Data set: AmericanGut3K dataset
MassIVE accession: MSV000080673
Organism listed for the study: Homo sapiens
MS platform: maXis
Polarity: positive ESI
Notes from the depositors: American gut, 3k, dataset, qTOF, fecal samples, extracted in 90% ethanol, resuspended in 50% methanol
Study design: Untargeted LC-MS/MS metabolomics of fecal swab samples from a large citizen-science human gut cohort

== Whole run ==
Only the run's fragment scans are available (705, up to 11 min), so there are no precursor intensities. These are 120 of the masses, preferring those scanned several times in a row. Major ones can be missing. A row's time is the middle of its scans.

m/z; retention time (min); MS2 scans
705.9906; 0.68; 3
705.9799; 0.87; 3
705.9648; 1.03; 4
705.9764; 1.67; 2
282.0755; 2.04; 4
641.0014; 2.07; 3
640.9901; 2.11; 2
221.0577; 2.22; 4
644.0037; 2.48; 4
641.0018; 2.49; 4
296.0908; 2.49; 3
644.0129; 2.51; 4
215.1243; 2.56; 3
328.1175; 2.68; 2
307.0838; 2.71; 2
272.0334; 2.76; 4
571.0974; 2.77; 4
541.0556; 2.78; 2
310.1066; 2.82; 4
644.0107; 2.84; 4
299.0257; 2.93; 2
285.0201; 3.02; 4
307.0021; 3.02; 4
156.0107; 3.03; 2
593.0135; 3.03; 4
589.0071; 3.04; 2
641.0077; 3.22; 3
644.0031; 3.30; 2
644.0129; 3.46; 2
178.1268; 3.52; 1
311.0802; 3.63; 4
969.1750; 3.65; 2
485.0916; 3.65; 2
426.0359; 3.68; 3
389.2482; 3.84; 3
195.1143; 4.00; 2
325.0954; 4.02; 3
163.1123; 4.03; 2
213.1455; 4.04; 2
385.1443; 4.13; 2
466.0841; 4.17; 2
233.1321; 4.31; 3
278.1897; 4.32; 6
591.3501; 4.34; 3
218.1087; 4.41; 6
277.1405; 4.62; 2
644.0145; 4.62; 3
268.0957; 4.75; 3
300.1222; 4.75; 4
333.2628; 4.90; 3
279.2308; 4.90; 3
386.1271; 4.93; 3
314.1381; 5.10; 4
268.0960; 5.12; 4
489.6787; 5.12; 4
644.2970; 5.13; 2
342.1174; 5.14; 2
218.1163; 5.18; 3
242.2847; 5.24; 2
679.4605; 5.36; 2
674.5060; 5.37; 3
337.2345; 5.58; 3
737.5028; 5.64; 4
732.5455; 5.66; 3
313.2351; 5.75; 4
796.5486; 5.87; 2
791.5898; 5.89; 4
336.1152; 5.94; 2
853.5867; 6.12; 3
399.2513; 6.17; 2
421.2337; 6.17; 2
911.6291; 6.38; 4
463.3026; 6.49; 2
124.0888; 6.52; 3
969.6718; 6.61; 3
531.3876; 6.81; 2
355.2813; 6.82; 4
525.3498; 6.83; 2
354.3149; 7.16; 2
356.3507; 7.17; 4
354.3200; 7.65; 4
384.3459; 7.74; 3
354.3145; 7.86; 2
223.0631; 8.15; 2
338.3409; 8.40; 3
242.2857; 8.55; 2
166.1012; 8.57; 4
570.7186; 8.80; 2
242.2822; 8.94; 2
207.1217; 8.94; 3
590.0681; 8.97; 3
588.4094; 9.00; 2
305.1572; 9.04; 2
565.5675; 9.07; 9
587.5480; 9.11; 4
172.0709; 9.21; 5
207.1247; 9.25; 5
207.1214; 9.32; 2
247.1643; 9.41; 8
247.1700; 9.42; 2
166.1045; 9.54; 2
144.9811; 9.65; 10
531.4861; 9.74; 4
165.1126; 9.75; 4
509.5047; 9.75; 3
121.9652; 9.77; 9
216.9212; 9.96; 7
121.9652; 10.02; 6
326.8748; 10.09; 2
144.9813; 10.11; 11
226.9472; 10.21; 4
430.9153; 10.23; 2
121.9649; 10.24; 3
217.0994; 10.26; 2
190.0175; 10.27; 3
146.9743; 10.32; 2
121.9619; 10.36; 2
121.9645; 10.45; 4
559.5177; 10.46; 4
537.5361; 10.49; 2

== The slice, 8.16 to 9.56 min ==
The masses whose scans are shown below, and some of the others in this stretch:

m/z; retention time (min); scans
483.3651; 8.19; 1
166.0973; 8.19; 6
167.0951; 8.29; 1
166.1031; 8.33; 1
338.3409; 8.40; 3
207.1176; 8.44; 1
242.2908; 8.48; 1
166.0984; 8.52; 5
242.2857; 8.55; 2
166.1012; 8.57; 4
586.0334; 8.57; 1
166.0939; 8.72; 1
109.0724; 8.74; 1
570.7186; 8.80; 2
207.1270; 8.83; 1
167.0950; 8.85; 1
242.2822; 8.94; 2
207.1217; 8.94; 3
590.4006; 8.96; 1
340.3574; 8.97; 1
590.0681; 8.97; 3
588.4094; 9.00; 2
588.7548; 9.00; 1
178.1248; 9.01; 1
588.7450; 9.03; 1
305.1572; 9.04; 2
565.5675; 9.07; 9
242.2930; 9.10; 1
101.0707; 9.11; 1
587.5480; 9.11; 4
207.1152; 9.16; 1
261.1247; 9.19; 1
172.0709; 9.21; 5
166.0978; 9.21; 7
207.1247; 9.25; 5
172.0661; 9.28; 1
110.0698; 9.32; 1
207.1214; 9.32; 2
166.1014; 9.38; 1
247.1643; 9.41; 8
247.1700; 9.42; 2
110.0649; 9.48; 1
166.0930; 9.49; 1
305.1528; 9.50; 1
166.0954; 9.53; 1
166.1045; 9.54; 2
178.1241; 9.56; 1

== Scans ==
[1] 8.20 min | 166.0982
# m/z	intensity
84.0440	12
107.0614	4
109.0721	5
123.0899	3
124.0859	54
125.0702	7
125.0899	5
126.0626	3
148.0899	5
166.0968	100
C8H12N3O+; most likely C8H11N3O as [M+H]+. No structure assigned. Class: Organonitrogen compounds.
Annotated peaks:
  166.0968 = precursor
  125.0702 = C6H9N2O+ loss of C2H3N
  124.0859 = C6H10N3+ loss of C2H2O
  84.0440 = C4H6NO+ loss of C4H6N2
Chance of each structure for C8H11N3O [M+H]+:
  N-(4,6-dimethylpyrimidin-2-yl)acetamide, CC(=O)Nc1nc(C)cc(C)n1, p=0.05
  N-(2,5-dimethylpyrimidin-4-yl)acetamide, CC(=O)Nc1nc(C)ncc1C (in silico), p=0.05
  other, p=0.90

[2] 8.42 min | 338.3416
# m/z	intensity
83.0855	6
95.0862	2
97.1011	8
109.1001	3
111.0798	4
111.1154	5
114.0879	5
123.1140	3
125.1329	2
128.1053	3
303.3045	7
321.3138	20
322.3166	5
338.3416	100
C22H44NO+; most likely C22H43NO as [M+H]+. No structure assigned. Class: Fatty Acyls.
Annotated peaks:
  338.3416 = precursor
  321.3138 = C22H41O+ loss of NH3
  303.3045 = C22H39+ loss of H2O + NH3
  125.1329 = C9H17+
  111.0798 = C7H11O+
  109.1001 = C8H13+
  97.1011 = C7H13+
  95.0862 = C7H11+
  83.0855 = C6H11+

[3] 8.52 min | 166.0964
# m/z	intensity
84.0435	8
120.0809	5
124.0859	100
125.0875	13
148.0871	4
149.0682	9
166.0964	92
C8H12N3O+; most likely C8H11N3O as [M+H]+. No structure assigned. Class: Organonitrogen compounds.
Annotated peaks:
  166.0964 = precursor
  148.0871 = C8H10N3+ loss of H2O
  124.0859 = C6H10N3+ loss of C2H2O
  84.0435 = C4H6NO+ loss of C4H6N2
Chance of each structure for C8H11N3O [M+H]+:
  N-(4,6-dimethylpyrimidin-2-yl)acetamide, CC(=O)Nc1nc(C)cc(C)n1, p=0.05
  N-(2,5-dimethylpyrimidin-4-yl)acetamide, CC(=O)Nc1nc(C)ncc1C (in silico), p=0.05
  other, p=0.90

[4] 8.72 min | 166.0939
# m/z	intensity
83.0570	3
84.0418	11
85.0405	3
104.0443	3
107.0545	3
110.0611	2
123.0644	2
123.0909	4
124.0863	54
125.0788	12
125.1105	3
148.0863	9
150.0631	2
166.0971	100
Small ions: 124.0863 C6H10N3+, 85.0405 C3H5N2O+.

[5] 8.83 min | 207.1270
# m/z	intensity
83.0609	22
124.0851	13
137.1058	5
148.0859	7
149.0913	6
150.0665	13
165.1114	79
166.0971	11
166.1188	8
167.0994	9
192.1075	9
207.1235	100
Unassigned.

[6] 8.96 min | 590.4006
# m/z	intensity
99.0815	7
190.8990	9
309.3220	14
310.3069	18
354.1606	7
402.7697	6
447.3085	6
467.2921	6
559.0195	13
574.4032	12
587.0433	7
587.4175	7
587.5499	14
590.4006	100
Ion formula probably C32H57NNaO7+. This ion alone may not settle the call.

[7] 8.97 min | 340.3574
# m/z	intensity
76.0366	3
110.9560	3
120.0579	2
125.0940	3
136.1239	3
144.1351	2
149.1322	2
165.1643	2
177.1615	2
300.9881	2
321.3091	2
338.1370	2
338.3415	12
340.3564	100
Ion formula probably C22H46NO+.

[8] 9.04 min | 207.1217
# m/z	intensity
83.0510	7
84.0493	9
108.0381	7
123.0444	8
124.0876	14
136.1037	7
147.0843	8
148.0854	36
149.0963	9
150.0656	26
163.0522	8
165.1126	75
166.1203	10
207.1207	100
No annotation.

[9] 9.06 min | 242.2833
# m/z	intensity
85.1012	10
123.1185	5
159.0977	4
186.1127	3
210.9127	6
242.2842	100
Ion formula C16H36N+; adduct and structure open.

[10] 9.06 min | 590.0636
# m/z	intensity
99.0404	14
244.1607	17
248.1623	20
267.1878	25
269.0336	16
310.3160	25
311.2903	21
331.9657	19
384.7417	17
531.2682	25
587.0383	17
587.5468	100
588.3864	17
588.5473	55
Likely inorganic or metal-containing ion. A better scan would help confirm this.

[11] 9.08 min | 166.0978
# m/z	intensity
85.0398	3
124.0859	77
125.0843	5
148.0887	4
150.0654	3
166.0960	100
C8H12N3O+; most likely C8H11N3O as [M+H]+. No structure assigned. A better scan would help confirm this.
Annotated peaks:
  166.0960 = precursor
  150.0654 = C7H8N3O+ loss of CH4
  124.0859 = C6H10N3+ loss of C2H2O

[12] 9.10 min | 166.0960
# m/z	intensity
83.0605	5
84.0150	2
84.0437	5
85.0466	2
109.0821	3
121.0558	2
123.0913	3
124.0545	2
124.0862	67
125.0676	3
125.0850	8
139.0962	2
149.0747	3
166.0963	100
Losses from the precursor: C2H2O to 124.0862. Small ions: 124.0862 C6H10N3+, 123.0913 C7H11N2+, 84.0437 C4H6NO+, 83.0605 C4H7N2+.

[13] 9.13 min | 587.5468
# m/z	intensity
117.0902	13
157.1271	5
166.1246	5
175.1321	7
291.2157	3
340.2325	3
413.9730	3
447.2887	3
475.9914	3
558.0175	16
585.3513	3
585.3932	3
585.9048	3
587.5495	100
Ion formula probably C36H72N2NaO2+. This ion alone may not settle the call.

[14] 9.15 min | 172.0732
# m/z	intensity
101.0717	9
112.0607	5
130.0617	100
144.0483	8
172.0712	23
C9H11NNaO+; most likely C9H11NO as [M+Na]+. No structure assigned.
Annotated peaks:
  172.0712 = precursor
  130.0617 = C7H9NNa+ loss of C2H2O

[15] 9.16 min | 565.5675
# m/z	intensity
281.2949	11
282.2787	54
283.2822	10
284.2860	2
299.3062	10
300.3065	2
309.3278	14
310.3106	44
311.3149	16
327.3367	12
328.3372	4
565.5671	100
Likely N-[2-(hexadecanoylamino)ethyl]octadecanamide, CCCCCCCCCCCCCCCCCC(=O)NCCNC(=O)CCCCCCCCCCCCCCC or a close isomer (C36H72N2O2, [M+H]+). Class: Fatty Acyls.
Annotated peaks:
  565.5671 = precursor
  327.3367 = C20H43N2O+
  310.3106 = C20H40NO+
  309.3278 = C20H41N2+
  299.3062 = C18H39N2O+
  282.2787 = C18H36NO+
  281.2949 = C18H37N2+

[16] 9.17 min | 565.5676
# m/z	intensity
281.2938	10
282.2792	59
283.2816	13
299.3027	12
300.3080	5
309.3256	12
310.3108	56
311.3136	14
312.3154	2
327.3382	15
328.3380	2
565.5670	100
Likely N-[2-(hexadecanoylamino)ethyl]octadecanamide, CCCCCCCCCCCCCCCCCC(=O)NCCNC(=O)CCCCCCCCCCCCCCC or a close isomer (C36H72N2O2, [M+H]+). Class: Fatty Acyls.
Annotated peaks:
  565.5670 = precursor
  327.3382 = C20H43N2O+
  310.3108 = C20H40NO+
  309.3256 = C20H41N2+
  282.2792 = C18H36NO+
  281.2938 = C18H37N2+

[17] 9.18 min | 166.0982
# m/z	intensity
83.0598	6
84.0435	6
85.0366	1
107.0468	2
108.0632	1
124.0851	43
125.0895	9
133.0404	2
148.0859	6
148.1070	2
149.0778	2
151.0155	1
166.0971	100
Small ions: 148.0859 C8H10N3+, 84.0435 C4H6NO+, 83.0598 C4H7N2+.

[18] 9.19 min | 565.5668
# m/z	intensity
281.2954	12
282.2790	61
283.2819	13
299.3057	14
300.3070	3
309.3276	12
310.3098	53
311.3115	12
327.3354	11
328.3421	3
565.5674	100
Likely N-[2-(hexadecanoylamino)ethyl]octadecanamide, CCCCCCCCCCCCCCCCCC(=O)NCCNC(=O)CCCCCCCCCCCCCCC or a close isomer (C36H72N2O2, [M+H]+). Class: Fatty Acyls.
Annotated peaks:
  565.5674 = precursor
  327.3354 = C20H43N2O+
  310.3098 = C20H40NO+
  309.3276 = C20H41N2+
  299.3057 = C18H39N2O+
  282.2790 = C18H36NO+
  281.2954 = C18H37N2+

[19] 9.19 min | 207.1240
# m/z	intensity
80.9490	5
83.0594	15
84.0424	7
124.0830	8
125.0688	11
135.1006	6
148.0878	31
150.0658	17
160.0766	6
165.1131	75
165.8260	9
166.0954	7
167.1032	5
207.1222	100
C10H15N4O+; most likely C10H14N4O as [M+H]+. No structure assigned. A better scan would help confirm this.
Annotated peaks:
  207.1222 = precursor
  165.1131 = C8H13N4+ loss of C2H2O
  150.0658 = C7H8N3O+ loss of C3H7N
  83.0594 = C4H7N2+ loss of C6H8N2O

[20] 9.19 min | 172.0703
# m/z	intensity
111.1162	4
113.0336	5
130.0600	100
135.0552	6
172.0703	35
Ion formula probably C6H10N3O3+.
Annotated peaks:
  172.0703 = precursor
  130.0600 = C4H8N3O2+ loss of C2H2O
  113.0336 = C4H5N2O2+ loss of C2H5NO

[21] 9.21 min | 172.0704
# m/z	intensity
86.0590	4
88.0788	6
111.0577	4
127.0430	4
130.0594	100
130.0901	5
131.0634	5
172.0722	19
Ion formula C6H10N3O3+; adduct and structure open. A better scan would help confirm this. Some main peaks are unassigned, so the spectrum may be mixed.

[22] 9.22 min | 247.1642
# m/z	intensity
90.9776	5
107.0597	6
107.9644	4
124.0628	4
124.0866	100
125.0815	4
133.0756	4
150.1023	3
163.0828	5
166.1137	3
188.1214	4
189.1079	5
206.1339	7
Ion formula probably C11H23N2O4+. A better scan would help confirm this. Some main peaks are unassigned, so the spectrum may be mixed.

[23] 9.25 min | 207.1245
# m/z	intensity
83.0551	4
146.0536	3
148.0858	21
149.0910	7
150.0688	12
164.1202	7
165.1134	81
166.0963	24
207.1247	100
Ion formula C10H15N4O+; adduct and structure open.
Annotated peaks:
  207.1247 = precursor
  166.0963 = C8H12N3O+ loss of C2H3N
  165.1134 = C8H13N4+ loss of C2H2O
  148.0858 = C8H10N3+ loss of C2H5NO

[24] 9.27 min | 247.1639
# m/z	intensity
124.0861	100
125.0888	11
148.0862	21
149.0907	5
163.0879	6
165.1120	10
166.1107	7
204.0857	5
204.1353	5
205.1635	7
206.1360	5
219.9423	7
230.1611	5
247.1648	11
Ion formula probably C11H23N2O4+. A better scan would help confirm this. Some main peaks are unassigned, so the spectrum may be mixed.

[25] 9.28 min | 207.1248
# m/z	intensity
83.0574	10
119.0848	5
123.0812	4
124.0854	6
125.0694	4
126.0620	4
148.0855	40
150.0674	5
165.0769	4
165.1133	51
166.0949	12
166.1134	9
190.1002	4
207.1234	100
Ion formula C10H15N4O+; adduct and structure open. A better scan would help confirm this.

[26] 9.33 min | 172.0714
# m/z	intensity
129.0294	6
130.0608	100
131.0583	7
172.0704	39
C6H10N3O3+; most likely C6H9N3O3 as [M+H]+. No structure assigned. A better scan would help confirm this.
Annotated peaks:
  172.0704 = precursor
  130.0608 = C4H8N3O2+ loss of C2H2O
  129.0294 = C4H5N2O3+ loss of C2H5N

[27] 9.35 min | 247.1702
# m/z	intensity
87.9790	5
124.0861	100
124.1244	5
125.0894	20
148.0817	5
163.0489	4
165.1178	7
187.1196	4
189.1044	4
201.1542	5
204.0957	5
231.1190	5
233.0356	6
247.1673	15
Ion formula probably C16H23O2+. A better scan would help confirm this. Some main peaks are unassigned, so the spectrum may be mixed.

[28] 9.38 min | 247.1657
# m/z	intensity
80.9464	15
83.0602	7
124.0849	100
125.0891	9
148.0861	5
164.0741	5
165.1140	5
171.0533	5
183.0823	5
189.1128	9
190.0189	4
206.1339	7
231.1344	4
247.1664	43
Ion formula probably C12H19N6+. A better scan would help confirm this. Some main peaks are unassigned, so the spectrum may be mixed.

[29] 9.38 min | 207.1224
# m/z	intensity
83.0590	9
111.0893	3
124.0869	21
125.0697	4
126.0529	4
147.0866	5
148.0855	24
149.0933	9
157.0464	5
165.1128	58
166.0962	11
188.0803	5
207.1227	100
C10H15N4O+; most likely C10H14N4O as [M+H]+. No structure assigned.
Annotated peaks:
  207.1227 = precursor
  166.0962 = C8H12N3O+ loss of C2H3N
  165.1128 = C8H13N4+ loss of C2H2O
  125.0697 = C6H9N2O+ loss of C4H6N2
  124.0869 = C6H10N3+ loss of C4H5NO

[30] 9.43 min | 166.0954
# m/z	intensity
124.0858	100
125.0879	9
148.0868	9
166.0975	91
C8H12N3O+; most likely C8H11N3O as [M+H]+. No structure assigned.
Annotated peaks:
  166.0975 = precursor
  148.0868 = C8H10N3+ loss of H2O
  124.0858 = C6H10N3+ loss of C2H2O
Chance of each structure for C8H11N3O [M+H]+:
  CC(=O)Nc1ccc(C)c(N)n1 (in silico), p=0.08
  CC(=O)Nc1cc(C)cc(N)n1 (in silico), p=0.04
  CC(=O)Nc1nc(N)ccc1C (in silico), p=0.03
  other, p=0.85

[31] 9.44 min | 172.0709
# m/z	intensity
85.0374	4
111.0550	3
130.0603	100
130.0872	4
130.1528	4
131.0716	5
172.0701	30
C6H10N3O3+; most likely C6H9N3O3 as [M+H]+. No structure assigned. A better scan would help confirm this.
Annotated peaks:
  172.0701 = precursor
  130.0603 = C4H8N3O2+ loss of C2H2O

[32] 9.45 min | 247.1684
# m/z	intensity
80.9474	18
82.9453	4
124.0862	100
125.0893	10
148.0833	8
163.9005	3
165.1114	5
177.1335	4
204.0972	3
Ion formula probably C16H23O2+. A better scan would help confirm this. Some main peaks are unassigned, so the spectrum may be mixed.

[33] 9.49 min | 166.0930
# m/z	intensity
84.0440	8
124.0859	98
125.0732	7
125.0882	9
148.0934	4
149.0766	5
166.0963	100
Small ions: 84.0440 C4H6NO+.

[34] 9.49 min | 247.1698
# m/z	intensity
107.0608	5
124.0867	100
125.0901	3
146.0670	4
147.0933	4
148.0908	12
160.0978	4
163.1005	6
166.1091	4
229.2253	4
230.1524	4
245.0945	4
Ion formula probably C16H23O2+. A better scan would help confirm this. Some main peaks are unassigned, so the spectrum may be mixed.

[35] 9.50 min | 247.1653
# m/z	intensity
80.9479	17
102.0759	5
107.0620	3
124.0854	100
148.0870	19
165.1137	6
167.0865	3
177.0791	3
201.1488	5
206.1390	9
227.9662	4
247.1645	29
Ion formula C12H19N6+; adduct and structure open. A better scan would help confirm this.

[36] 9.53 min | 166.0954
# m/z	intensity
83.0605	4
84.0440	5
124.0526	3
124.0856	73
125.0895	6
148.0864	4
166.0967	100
Losses from the precursor: C2H2O to 124.0856. Small ions: 84.0440 C4H6NO+, 83.0605 C4H7N2+.

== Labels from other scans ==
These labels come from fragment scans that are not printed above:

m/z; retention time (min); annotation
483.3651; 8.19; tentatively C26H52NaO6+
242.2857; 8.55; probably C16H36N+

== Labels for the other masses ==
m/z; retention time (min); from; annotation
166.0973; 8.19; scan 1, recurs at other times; probably C8H11N3O [M+H]+ (perhaps background, or a peak's tail)
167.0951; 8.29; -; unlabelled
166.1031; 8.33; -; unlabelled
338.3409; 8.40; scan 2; probably C22H43NO [M+H]+
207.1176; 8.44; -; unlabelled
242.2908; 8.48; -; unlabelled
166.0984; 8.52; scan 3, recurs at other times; probably C8H11N3O [M+H]+ (perhaps background, or a peak's tail)
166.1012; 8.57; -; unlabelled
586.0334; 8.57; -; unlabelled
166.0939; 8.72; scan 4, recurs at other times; unlabelled (perhaps background, or a peak's tail)
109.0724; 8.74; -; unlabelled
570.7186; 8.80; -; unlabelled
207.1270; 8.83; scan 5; unlabelled
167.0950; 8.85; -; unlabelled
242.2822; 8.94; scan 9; probably C16H36N+
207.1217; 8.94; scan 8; unlabelled
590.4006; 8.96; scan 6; tentatively C32H57NNaO7+
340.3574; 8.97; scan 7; tentatively C22H46NO+
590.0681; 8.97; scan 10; probably an inorganic or metal-containing ion
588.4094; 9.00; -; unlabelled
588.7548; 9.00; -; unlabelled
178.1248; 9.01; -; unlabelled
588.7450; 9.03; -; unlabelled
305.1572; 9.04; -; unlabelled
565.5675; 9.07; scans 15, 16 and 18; likely N-[2-(hexadecanoylamino)ethyl]octadecanamide or an isomer, C36H72N2O2 [M+H]+, usually a lab contaminant
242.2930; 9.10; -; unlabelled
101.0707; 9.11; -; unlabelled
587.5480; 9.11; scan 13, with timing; probably [M+Na]+ of the molecule that gives 565.5675 (likely N-[2-(hexadecanoylamino)ethyl]octadecanamide or an isomer), usually a lab contaminant
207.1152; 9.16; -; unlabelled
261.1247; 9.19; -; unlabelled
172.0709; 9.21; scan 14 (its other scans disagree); probably C9H11NO [M+Na]+
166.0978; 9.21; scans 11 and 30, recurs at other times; probably C8H11N3O [M+H]+ (perhaps background, or a peak's tail)
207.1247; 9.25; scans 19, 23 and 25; probably C10H14N4O [M+H]+
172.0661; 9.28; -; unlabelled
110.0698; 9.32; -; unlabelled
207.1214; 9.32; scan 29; probably C10H14N4O [M+H]+
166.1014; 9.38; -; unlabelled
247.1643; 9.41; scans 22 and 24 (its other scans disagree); tentatively C11H23N2O4+ (the spectrum may be mixed)
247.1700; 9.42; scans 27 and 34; tentatively C16H23O2+ (the spectrum may be mixed)
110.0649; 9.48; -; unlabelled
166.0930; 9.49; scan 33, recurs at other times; unlabelled (perhaps background, or a peak's tail)
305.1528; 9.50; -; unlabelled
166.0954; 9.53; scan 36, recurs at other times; unlabelled (perhaps background, or a peak's tail)
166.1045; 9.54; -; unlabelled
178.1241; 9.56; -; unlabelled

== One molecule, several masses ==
- At 9.07 min, 2 masses probably come from one molecule, likely N-[2-(hexadecanoylamino)ethyl]octadecanamide or an isomer (C36H72N2O2), usually a lab contaminant: 565.5675 [M+H]+ and 587.5480 [M+Na]+.